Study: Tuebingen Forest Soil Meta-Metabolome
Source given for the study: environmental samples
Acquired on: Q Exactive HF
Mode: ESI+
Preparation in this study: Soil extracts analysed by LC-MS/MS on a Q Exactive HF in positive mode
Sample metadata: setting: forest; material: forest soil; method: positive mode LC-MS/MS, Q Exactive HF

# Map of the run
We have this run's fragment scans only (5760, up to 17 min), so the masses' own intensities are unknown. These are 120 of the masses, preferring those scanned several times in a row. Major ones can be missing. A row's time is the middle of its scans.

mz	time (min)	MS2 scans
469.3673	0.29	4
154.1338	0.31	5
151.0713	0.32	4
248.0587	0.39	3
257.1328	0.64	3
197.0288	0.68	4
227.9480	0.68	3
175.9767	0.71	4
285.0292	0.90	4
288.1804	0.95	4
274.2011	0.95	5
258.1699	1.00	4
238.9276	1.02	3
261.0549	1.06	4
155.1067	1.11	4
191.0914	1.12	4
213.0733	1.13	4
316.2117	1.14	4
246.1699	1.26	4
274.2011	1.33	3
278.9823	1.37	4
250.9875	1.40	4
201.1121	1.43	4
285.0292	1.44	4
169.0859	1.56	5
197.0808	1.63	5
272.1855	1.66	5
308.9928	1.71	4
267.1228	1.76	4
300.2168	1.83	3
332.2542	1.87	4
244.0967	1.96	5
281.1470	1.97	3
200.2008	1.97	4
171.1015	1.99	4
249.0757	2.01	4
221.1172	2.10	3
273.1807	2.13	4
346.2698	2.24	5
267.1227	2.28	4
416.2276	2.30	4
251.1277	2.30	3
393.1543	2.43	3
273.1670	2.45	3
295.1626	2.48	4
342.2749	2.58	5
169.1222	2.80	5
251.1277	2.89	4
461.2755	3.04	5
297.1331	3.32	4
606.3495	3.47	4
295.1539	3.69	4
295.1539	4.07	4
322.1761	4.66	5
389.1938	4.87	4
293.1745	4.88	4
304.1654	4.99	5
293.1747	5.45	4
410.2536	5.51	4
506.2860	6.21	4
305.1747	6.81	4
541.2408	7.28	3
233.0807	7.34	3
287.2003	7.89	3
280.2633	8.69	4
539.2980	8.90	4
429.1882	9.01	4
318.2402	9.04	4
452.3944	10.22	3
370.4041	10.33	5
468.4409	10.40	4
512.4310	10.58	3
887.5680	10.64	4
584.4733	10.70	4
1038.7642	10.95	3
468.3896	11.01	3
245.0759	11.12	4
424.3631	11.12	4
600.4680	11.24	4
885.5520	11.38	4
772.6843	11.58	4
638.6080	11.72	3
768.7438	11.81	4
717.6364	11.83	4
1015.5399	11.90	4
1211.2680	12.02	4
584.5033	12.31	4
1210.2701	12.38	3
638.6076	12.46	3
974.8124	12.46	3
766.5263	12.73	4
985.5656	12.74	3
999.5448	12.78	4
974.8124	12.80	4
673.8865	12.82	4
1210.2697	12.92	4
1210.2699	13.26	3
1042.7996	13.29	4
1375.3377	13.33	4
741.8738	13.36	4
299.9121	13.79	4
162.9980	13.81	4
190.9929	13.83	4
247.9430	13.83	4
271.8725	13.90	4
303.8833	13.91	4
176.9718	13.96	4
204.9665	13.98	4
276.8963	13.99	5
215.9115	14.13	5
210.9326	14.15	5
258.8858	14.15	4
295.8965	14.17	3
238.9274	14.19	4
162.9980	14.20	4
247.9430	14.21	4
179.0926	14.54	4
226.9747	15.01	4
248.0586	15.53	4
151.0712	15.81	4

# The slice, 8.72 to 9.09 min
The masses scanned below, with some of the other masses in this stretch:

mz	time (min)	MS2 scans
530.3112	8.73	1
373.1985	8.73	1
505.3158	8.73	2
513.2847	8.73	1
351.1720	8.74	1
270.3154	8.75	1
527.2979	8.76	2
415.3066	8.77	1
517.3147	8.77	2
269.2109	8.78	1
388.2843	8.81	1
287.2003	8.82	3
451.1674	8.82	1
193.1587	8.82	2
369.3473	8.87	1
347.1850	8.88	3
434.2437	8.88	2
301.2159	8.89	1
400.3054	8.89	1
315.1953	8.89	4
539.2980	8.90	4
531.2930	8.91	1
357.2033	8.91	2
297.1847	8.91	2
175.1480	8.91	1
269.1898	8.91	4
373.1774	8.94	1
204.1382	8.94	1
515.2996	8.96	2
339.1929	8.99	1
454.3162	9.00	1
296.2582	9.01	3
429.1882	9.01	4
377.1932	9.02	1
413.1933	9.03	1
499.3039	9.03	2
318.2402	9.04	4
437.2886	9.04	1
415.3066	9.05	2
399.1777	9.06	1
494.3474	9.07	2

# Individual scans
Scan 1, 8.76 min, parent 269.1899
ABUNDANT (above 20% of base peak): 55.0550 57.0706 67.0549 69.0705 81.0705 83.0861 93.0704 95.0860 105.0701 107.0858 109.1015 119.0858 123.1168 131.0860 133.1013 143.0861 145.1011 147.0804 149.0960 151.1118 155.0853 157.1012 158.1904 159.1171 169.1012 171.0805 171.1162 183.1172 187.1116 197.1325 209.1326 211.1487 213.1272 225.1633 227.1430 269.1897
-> The ion is C19H25O+. Estimated probability 1.00.
Peaks: m/z 55.0550 C4H7+; m/z 57.0706 C4H9+; m/z 67.0549 C5H7+; m/z 69.0705 C5H9+; m/z 81.0705 C6H9+; m/z 83.0861 C6H11+; m/z 93.0704 C7H9+; m/z 95.0860 C7H11+; m/z 105.0701 C8H9+; m/z 107.0858 C8H11+; m/z 109.1015 C8H13+; m/z 119.0858 C9H11+; m/z 123.1168 C9H15+; m/z 143.0861 C11H11+; m/z 151.1118 C10H15O+; m/z 155.0853 C12H11+; m/z 157.1012 C12H13+; m/z 169.1012 C13H13+; m/z 171.0805 C12H11O+ loss of C7H14; m/z 183.1172 C14H15+ loss of C5H10O; m/z 187.1116 C13H15O+ loss of C6H10; m/z 197.1325 C15H17+ loss of C4H8O; m/z 209.1326 C16H17+ loss of C3H8O; m/z 211.1487 C16H19+ loss of C3H6O; m/z 213.1272 C15H17O+ loss of C4H8; m/z 225.1633 C17H21+ loss of C2H4O; m/z 227.1430 C16H19O+ loss of C3H6; m/z 269.1897 precursor

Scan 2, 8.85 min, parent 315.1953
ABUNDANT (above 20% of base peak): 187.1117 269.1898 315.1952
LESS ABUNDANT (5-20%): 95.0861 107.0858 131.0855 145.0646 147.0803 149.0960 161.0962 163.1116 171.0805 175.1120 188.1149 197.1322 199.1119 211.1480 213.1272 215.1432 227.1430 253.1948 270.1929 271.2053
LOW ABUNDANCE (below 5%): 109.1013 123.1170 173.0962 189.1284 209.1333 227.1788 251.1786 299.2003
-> C20H26O3, [M+H]+: 1,4a-dimethyl-9-oxo-7-propan-2-yl-3,4,10,10a-tetrahydro-2H-phenanthrene-1-carboxylic acid or an isomer (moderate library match). CC(C)c1ccc2c(c1)C(=O)CC1C(C)(C(=O)O)CCCC21C.
Peaks: m/z 107.0858 C8H11+; m/z 145.0646 C10H9O+; m/z 163.1116 C11H15O+; m/z 171.0805 C12H11O+; m/z 173.0962 C12H13O+; m/z 187.1117 C13H15O+; m/z 199.1119 C14H15O+; m/z 209.1333 C16H17+; m/z 213.1272 C15H17O+; m/z 215.1432 C15H19O+; m/z 227.1430 C16H19O+ loss of C4H8O2; m/z 253.1948 C19H25+ loss of CH2O3; m/z 269.1898 C19H25O+ loss of CH2O2; m/z 271.2053 C19H27O+ loss of CO2; m/z 315.1952 precursor

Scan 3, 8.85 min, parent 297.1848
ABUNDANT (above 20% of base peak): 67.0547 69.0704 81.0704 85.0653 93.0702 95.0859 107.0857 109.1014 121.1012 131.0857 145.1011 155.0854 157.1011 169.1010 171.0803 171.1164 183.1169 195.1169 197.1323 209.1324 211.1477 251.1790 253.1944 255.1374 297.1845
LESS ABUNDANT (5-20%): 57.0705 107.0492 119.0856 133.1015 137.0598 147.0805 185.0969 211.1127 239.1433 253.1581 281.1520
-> The ion is C20H25O2+. Estimated probability 1.00.
Peaks: m/z 57.0705 C4H9+; m/z 67.0547 C5H7+; m/z 69.0704 C5H9+; m/z 81.0704 C6H9+; m/z 85.0653 C5H9O+; m/z 93.0702 C7H9+; m/z 95.0859 C7H11+; m/z 107.0492 C7H7O+; m/z 107.0857 C8H11+; m/z 109.1014 C8H13+; m/z 119.0856 C9H11+; m/z 137.0598 C8H9O2+; m/z 155.0854 C12H11+; m/z 157.1011 C12H13+; m/z 169.1010 C13H13+; m/z 171.0803 C12H11O+; m/z 171.1164 C13H15+; m/z 183.1169 C14H15+; m/z 185.0969 C13H13O+; m/z 195.1169 C15H15+; m/z 197.1323 C15H17+; m/z 209.1324 C16H17+ loss of C4H8O2; m/z 211.1127 C15H15O+ loss of C5H10O; m/z 211.1477 C16H19+ loss of C4H6O2; m/z 239.1433 C17H19O+ loss of C3H6O; m/z 251.1790 C19H23+ loss of CH2O2; m/z 297.1845 precursor

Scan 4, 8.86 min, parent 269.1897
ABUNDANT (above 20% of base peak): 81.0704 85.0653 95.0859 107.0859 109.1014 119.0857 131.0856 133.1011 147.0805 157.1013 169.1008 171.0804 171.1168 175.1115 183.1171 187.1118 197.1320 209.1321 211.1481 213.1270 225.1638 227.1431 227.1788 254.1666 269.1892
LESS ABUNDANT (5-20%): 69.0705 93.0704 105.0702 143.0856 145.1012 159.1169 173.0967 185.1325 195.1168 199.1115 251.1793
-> The ion is C19H25O+. Estimated probability 1.00.
Peaks: m/z 69.0705 C5H9+; m/z 81.0704 C6H9+; m/z 85.0653 C5H9O+; m/z 93.0704 C7H9+; m/z 95.0859 C7H11+; m/z 105.0702 C8H9+; m/z 107.0859 C8H11+; m/z 109.1014 C8H13+; m/z 119.0857 C9H11+; m/z 143.0856 C11H11+; m/z 157.1013 C12H13+; m/z 169.1008 C13H13+; m/z 171.0804 C12H11O+ loss of C7H14; m/z 171.1168 C13H15+ loss of C6H10O; m/z 173.0967 C12H13O+ loss of C7H12; m/z 175.1115 C12H15O+ loss of C7H10; m/z 183.1171 C14H15+ loss of C5H10O; m/z 185.1325 C14H17+ loss of C5H8O; m/z 187.1118 C13H15O+ loss of C6H10; m/z 195.1168 C15H15+ loss of C4H10O; m/z 197.1320 C15H17+ loss of C4H8O; m/z 199.1115 C14H15O+ loss of C5H10; m/z 209.1321 C16H17+ loss of C3H8O; m/z 211.1481 C16H19+ loss of C3H6O; m/z 213.1270 C15H17O+ loss of C4H8; m/z 225.1638 C17H21+ loss of C2H4O; m/z 227.1431 C16H19O+ loss of C3H6; m/z 251.1793 C19H23+ loss of H2O; m/z 254.1666 C18H22O+•; m/z 269.1892 precursor

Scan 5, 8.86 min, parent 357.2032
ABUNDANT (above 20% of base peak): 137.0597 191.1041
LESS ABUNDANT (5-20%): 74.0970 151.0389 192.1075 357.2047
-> Likely formula C20H30O4 ([M+Na]+, ion C20H30NaO4+). Estimated probability 0.93.
Peaks: m/z 137.0597 C8H9O2+; m/z 151.0389 C8H7O3+; m/z 191.1041 C10H16NaO2+; m/z 357.2047 precursor

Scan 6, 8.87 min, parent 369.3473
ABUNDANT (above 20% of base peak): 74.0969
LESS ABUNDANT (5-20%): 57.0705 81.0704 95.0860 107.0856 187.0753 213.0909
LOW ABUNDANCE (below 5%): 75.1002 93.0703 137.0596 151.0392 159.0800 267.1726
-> Tentative formulas, best first: C22H45N2O2+ 0.67. If right, neutral C22H44N2O2, [M+H]+. If C22H45N2O2+: fragment formulas: 137.0596 C8H9O2+, 107.0856 C8H11+, 95.0860 C7H11+, 93.0703 C7H9+, 81.0704 C6H9+, 74.0969 C4H12N+, 57.0705 C4H9+.

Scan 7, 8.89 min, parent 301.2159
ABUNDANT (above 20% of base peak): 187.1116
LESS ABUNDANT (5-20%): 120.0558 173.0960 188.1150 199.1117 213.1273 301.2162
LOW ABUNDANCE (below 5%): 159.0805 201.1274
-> The ion is C20H29O2+. Estimated probability 1.00.
Peaks: m/z 159.0805 C11H11O+; m/z 173.0960 C12H13O+; m/z 187.1116 C13H15O+; m/z 199.1117 C14H15O+; m/z 201.1274 C14H17O+; m/z 213.1273 C15H17O+ loss of C5H12O; m/z 301.2162 precursor

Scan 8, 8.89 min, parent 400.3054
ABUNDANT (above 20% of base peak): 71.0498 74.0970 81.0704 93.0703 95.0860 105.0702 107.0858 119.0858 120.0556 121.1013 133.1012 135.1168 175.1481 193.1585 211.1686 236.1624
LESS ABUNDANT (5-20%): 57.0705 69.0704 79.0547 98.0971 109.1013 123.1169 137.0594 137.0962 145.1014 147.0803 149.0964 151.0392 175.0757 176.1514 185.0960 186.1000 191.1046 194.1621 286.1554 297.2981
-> Ion formula probably C22H42NO5+. Estimated probability 0.81.
Peaks: m/z 57.0705 C4H9+; m/z 69.0704 C5H9+; m/z 71.0498 C4H7O+; m/z 79.0547 C6H7+; m/z 81.0704 C6H9+; m/z 93.0703 C7H9+; m/z 95.0860 C7H11+; m/z 105.0702 C8H9+; m/z 107.0858 C8H11+; m/z 109.1013 C8H13+; m/z 119.0858 C9H11+; m/z 123.1169 C9H15+; m/z 135.1168 C10H15+; m/z 137.0594 C8H9O2+; m/z 137.0962 C9H13O+; m/z 151.0392 C8H7O3+; m/z 175.0757 C11H11O2+; m/z 175.1481 C13H19+; m/z 185.0960 C13H13O+; m/z 193.1585 C13H21O+

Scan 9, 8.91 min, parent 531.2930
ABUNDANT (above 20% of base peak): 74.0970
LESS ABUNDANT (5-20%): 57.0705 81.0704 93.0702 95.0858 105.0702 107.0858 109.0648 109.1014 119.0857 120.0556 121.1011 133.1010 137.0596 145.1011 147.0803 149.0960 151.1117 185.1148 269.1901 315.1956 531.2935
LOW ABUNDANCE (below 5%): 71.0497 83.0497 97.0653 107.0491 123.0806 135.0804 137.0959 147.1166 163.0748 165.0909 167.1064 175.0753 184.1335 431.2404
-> By mass alone: 151.1117 C10H15O+, 120.0556 C6H6N3+, 119.0857 C9H11+, 109.1014 C8H13+, 109.0648 C7H9O+, 107.0858 C8H11+, 105.0702 C8H9+, 95.0858 C7H11+, 93.0702 C7H9+, 81.0704 C6H9+, 74.0970 C4H12N+, 57.0705 C4H9+.

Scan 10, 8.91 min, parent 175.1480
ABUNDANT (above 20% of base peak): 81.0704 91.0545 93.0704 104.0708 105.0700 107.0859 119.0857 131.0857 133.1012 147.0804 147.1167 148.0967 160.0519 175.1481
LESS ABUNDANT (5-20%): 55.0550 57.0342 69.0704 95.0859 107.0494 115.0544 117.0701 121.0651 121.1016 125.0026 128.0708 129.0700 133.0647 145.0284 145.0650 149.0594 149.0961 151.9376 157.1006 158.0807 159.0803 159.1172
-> The ion is C13H19+. Estimated probability 1.00.
Peaks: m/z 55.0550 C4H7+; m/z 69.0704 C5H9+; m/z 81.0704 C6H9+ loss of C7H10; m/z 91.0545 C7H7+ loss of C6H12; m/z 93.0704 C7H9+ loss of C6H10; m/z 95.0859 C7H11+ loss of C6H8; m/z 105.0700 C8H9+ loss of C5H10; m/z 107.0859 C8H11+ loss of C5H8; m/z 117.0701 C9H9+ loss of C4H10; m/z 119.0857 C9H11+ loss of C4H8; m/z 147.1167 C11H15+ loss of C2H4; m/z 175.1481 precursor

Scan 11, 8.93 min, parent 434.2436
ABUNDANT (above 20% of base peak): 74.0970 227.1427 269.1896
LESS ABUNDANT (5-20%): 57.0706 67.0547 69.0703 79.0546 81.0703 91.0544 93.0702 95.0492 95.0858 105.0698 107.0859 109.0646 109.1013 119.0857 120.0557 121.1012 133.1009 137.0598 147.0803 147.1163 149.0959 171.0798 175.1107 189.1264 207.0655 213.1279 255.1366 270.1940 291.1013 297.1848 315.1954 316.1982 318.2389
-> Tentative formulas, best first: C26H32N3O3+ 0.87. If right, neutral C26H31N3O3, [M+H]+. If C26H32N3O3+: fragment formulas: 315.1954 C20H27O3+, 297.1848 C20H25O2+, 291.1013 C19H15O3+, 227.1427 C16H19O+, 213.1279 C15H17O+, 147.1163 C11H15+, 137.0598 C8H9O2+, 120.0557 C6H6N3+, 119.0857 C9H11+, 109.1013 C8H13+, 109.0646 C7H9O+, 107.0859 C8H11+, 105.0698 C8H9+, 95.0858 C7H11+, 95.0492 C6H7O+, 93.0702 C7H9+, 91.0544 C7H7+, 81.0703 C6H9+, 79.0546 C6H7+, 74.0970 C4H12N+, 69.0703 C5H9+, 67.0547 C5H7+, 57.0706 C4H9+.

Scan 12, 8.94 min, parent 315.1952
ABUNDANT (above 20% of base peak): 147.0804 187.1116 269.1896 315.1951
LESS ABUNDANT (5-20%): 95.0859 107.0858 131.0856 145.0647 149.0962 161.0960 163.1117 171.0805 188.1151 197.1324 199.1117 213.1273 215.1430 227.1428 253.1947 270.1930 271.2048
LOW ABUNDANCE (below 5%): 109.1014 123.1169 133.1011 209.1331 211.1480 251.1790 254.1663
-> C20H26O3, [M+H]+: 1,4a-dimethyl-9-oxo-7-propan-2-yl-3,4,10,10a-tetrahydro-2H-phenanthrene-1-carboxylic acid or an isomer (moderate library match). c1c(C(C)C)ccc2c1C(=O)CC1C(C)(C(=O)O)CCCC21C.
Peaks: m/z 107.0858 C8H11+; m/z 145.0647 C10H9O+; m/z 163.1117 C11H15O+; m/z 171.0805 C12H11O+; m/z 187.1116 C13H15O+; m/z 199.1117 C14H15O+; m/z 209.1331 C16H17+; m/z 213.1273 C15H17O+; m/z 215.1430 C15H19O+; m/z 227.1428 C16H19O+ loss of C4H8O2; m/z 253.1947 C19H25+ loss of CH2O3; m/z 315.1951 precursor

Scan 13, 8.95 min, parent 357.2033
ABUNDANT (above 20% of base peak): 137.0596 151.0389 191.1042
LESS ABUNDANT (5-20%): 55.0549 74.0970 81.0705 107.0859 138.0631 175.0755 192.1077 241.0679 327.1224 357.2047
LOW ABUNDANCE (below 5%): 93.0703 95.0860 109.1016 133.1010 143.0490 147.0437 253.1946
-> Likely formula C20H30O4 ([M+Na]+, ion C20H30NaO4+). Estimated probability 0.92.
Peaks: m/z 55.0549 C4H7+; m/z 81.0705 C6H9+; m/z 93.0703 C7H9+; m/z 95.0860 C7H11+; m/z 107.0859 C8H11+; m/z 109.1016 C8H13+; m/z 137.0596 C8H9O2+; m/z 143.0490 C10H7O+; m/z 147.0437 C9H7O2+; m/z 151.0389 C8H7O3+; m/z 175.0755 C11H11O2+; m/z 191.1042 C10H16NaO2+; m/z 357.2047 precursor

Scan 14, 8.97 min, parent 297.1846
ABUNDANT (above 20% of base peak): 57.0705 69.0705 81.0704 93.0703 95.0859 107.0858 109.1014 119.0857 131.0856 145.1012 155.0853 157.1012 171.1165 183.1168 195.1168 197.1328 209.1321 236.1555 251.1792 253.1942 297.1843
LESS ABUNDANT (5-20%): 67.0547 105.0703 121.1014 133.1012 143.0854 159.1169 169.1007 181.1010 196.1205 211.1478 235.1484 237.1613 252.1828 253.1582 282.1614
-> The ion is C20H25O2+. Estimated probability 1.00.
Peaks: m/z 57.0705 C4H9+; m/z 67.0547 C5H7+; m/z 69.0705 C5H9+; m/z 81.0704 C6H9+; m/z 93.0703 C7H9+; m/z 95.0859 C7H11+; m/z 105.0703 C8H9+; m/z 107.0858 C8H11+; m/z 109.1014 C8H13+; m/z 119.0857 C9H11+; m/z 143.0854 C11H11+; m/z 155.0853 C12H11+; m/z 157.1012 C12H13+; m/z 169.1007 C13H13+; m/z 171.1165 C13H15+; m/z 181.1010 C14H13+; m/z 183.1168 C14H15+; m/z 195.1168 C15H15+; m/z 197.1328 C15H17+; m/z 209.1321 C16H17+ loss of C4H8O2; m/z 211.1478 C16H19+ loss of C4H6O2; m/z 235.1484 C18H19+ loss of C2H6O2; m/z 236.1555 C18H20+•; m/z 251.1792 C19H23+ loss of CH2O2; m/z 282.1614 C19H22O2+•; m/z 297.1843 precursor
Possible structures (probability): CC(C)(O)c1ccc2c(c1)C(O)CC1C(C)(C(=O)O)CCCC21C as [M+H-2H2O]+, p=0.15; CC1=C(C(=O)O)CCC2(C)c3ccc(C(C)(C)O)cc3CCC12 as [M+H-H2O]+, p=0.05; none of these, p=0.80

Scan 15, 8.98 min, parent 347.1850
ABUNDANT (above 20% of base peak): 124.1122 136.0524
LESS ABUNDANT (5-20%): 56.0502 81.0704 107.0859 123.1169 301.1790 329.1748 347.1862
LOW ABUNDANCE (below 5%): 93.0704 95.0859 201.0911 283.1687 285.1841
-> The ion is C20H27O5+. Estimated probability 0.98.
Peaks: m/z 81.0704 C6H9+; m/z 93.0704 C7H9+; m/z 95.0859 C7H11+; m/z 107.0859 C8H11+; m/z 123.1169 C9H15+; m/z 136.0524 C8H8O2+•; m/z 201.0911 C13H13O2+; m/z 329.1748 C20H25O4+ loss of H2O; m/z 347.1862 precursor

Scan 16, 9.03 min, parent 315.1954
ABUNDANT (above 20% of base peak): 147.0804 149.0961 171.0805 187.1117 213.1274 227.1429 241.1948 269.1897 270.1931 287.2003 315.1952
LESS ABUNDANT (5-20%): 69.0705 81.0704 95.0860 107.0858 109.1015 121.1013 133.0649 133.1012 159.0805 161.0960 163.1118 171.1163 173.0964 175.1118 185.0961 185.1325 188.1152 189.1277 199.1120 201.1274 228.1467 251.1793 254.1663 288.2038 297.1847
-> Likely formula C20H26O3 ([M+H]+, ion C20H27O3+). Estimated probability 0.91.
Peaks: m/z 69.0705 C5H9+; m/z 81.0704 C6H9+; m/z 95.0860 C7H11+; m/z 107.0858 C8H11+; m/z 109.1015 C8H13+; m/z 133.0649 C9H9O+; m/z 159.0805 C11H11O+; m/z 161.0960 C11H13O+; m/z 163.1118 C11H15O+; m/z 171.0805 C12H11O+; m/z 171.1163 C13H15+; m/z 173.0964 C12H13O+; m/z 175.1118 C12H15O+; m/z 185.0961 C13H13O+; m/z 185.1325 C14H17+; m/z 187.1117 C13H15O+; m/z 189.1277 C13H17O+; m/z 199.1120 C14H15O+; m/z 201.1274 C14H17O+; m/z 213.1274 C15H17O+; m/z 227.1429 C16H19O+ loss of C4H8O2; m/z 241.1948 C18H25+ loss of C2H2O3; m/z 251.1793 C19H23+ loss of CH2O2 + H2O; m/z 269.1897 C19H25O+ loss of CH2O2; m/z 287.2003 C19H27O2+ loss of CO; m/z 297.1847 C20H25O2+ loss of H2O; m/z 315.1952 precursor

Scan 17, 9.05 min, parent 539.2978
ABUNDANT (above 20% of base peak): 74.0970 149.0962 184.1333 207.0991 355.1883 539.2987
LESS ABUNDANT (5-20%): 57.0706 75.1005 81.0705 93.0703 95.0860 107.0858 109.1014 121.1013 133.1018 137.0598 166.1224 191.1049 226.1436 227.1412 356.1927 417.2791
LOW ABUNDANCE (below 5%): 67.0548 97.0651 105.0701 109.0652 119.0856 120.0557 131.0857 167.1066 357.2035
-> Ion formula probably C30H44NaO7+.

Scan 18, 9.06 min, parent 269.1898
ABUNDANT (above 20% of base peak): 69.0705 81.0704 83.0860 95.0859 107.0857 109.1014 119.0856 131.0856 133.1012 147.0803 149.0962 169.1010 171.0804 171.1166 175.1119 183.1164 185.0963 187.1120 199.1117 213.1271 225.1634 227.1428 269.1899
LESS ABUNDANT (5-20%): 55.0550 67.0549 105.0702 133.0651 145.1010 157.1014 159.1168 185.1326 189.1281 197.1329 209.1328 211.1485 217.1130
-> The ion is C19H25O+. Estimated probability 1.00.
Peaks: m/z 55.0550 C4H7+; m/z 67.0549 C5H7+; m/z 69.0705 C5H9+; m/z 81.0704 C6H9+; m/z 83.0860 C6H11+; m/z 95.0859 C7H11+; m/z 105.0702 C8H9+; m/z 107.0857 C8H11+; m/z 109.1014 C8H13+; m/z 119.0856 C9H11+; m/z 133.0651 C9H9O+; m/z 157.1014 C12H13+; m/z 169.1010 C13H13+; m/z 171.0804 C12H11O+ loss of C7H14; m/z 171.1166 C13H15+ loss of C6H10O; m/z 175.1119 C12H15O+ loss of C7H10; m/z 183.1164 C14H15+ loss of C5H10O; m/z 185.0963 C13H13O+ loss of C6H12; m/z 185.1326 C14H17+ loss of C5H8O; m/z 187.1120 C13H15O+ loss of C6H10; m/z 189.1281 C13H17O+ loss of C6H8; m/z 197.1329 C15H17+ loss of C4H8O; m/z 199.1117 C14H15O+ loss of C5H10; m/z 209.1328 C16H17+ loss of C3H8O; m/z 211.1485 C16H19+ loss of C3H6O; m/z 213.1271 C15H17O+ loss of C4H8; m/z 225.1634 C17H21+ loss of C2H4O; m/z 227.1428 C16H19O+ loss of C3H6; m/z 269.1899 precursor

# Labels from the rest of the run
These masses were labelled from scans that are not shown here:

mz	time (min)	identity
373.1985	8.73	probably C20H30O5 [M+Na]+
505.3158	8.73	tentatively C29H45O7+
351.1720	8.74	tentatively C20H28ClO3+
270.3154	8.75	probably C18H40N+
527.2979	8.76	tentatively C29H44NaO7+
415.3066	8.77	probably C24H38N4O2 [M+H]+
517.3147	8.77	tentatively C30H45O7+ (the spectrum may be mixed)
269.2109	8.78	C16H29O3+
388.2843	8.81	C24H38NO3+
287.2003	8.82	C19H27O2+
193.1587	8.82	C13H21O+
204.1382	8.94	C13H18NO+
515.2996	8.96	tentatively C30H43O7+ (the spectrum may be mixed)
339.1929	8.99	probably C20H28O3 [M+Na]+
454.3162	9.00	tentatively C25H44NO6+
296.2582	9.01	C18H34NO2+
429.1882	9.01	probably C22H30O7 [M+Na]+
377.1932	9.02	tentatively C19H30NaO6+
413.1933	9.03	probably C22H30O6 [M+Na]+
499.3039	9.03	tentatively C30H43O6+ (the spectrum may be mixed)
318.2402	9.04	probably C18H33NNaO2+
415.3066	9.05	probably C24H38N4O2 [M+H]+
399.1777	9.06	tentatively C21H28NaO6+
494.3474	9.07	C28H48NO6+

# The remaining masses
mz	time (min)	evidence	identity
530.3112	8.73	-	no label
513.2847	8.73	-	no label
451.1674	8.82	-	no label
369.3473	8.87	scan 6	no label
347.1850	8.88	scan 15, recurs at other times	C20H27O5+ (perhaps background, or a peak's tail)
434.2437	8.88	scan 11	no label
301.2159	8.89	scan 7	C20H29O2+
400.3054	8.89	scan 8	tentatively C22H42NO5+
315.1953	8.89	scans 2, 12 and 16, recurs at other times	tentatively 1,4a-dimethyl-9-oxo-7-propan-2-yl-3,4,10,10a-tetrahydro-2H-phenanthrene-1-carboxylic acid or an isomer, C20H26O3 [M+H]+ (perhaps background, or a peak's tail)
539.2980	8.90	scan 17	tentatively C30H44NaO7+
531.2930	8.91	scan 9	no label
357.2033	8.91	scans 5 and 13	probably C20H30O4 [M+Na]+
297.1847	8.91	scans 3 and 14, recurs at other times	C20H25O2+ (perhaps background, or a peak's tail)
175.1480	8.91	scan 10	C13H19+
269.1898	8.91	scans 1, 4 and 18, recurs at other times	C19H25O+ (perhaps background, or a peak's tail)
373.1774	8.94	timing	probably [M+K]+ of the molecule that gives 357.2033 (C20H30O4)
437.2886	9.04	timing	probably [M+Na]+ of the molecule that gives 415.3066 (C24H38N4O2)

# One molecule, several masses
- At 8.91 min, 2 masses probably come from one molecule, C20H30O4: 357.2033 [M+Na]+ and 373.1774 [M+K]+.
- At 9.05 min, 2 masses probably come from one molecule, C24H38N4O2: 415.3066 [M+H]+ and 437.2886 [M+Na]+.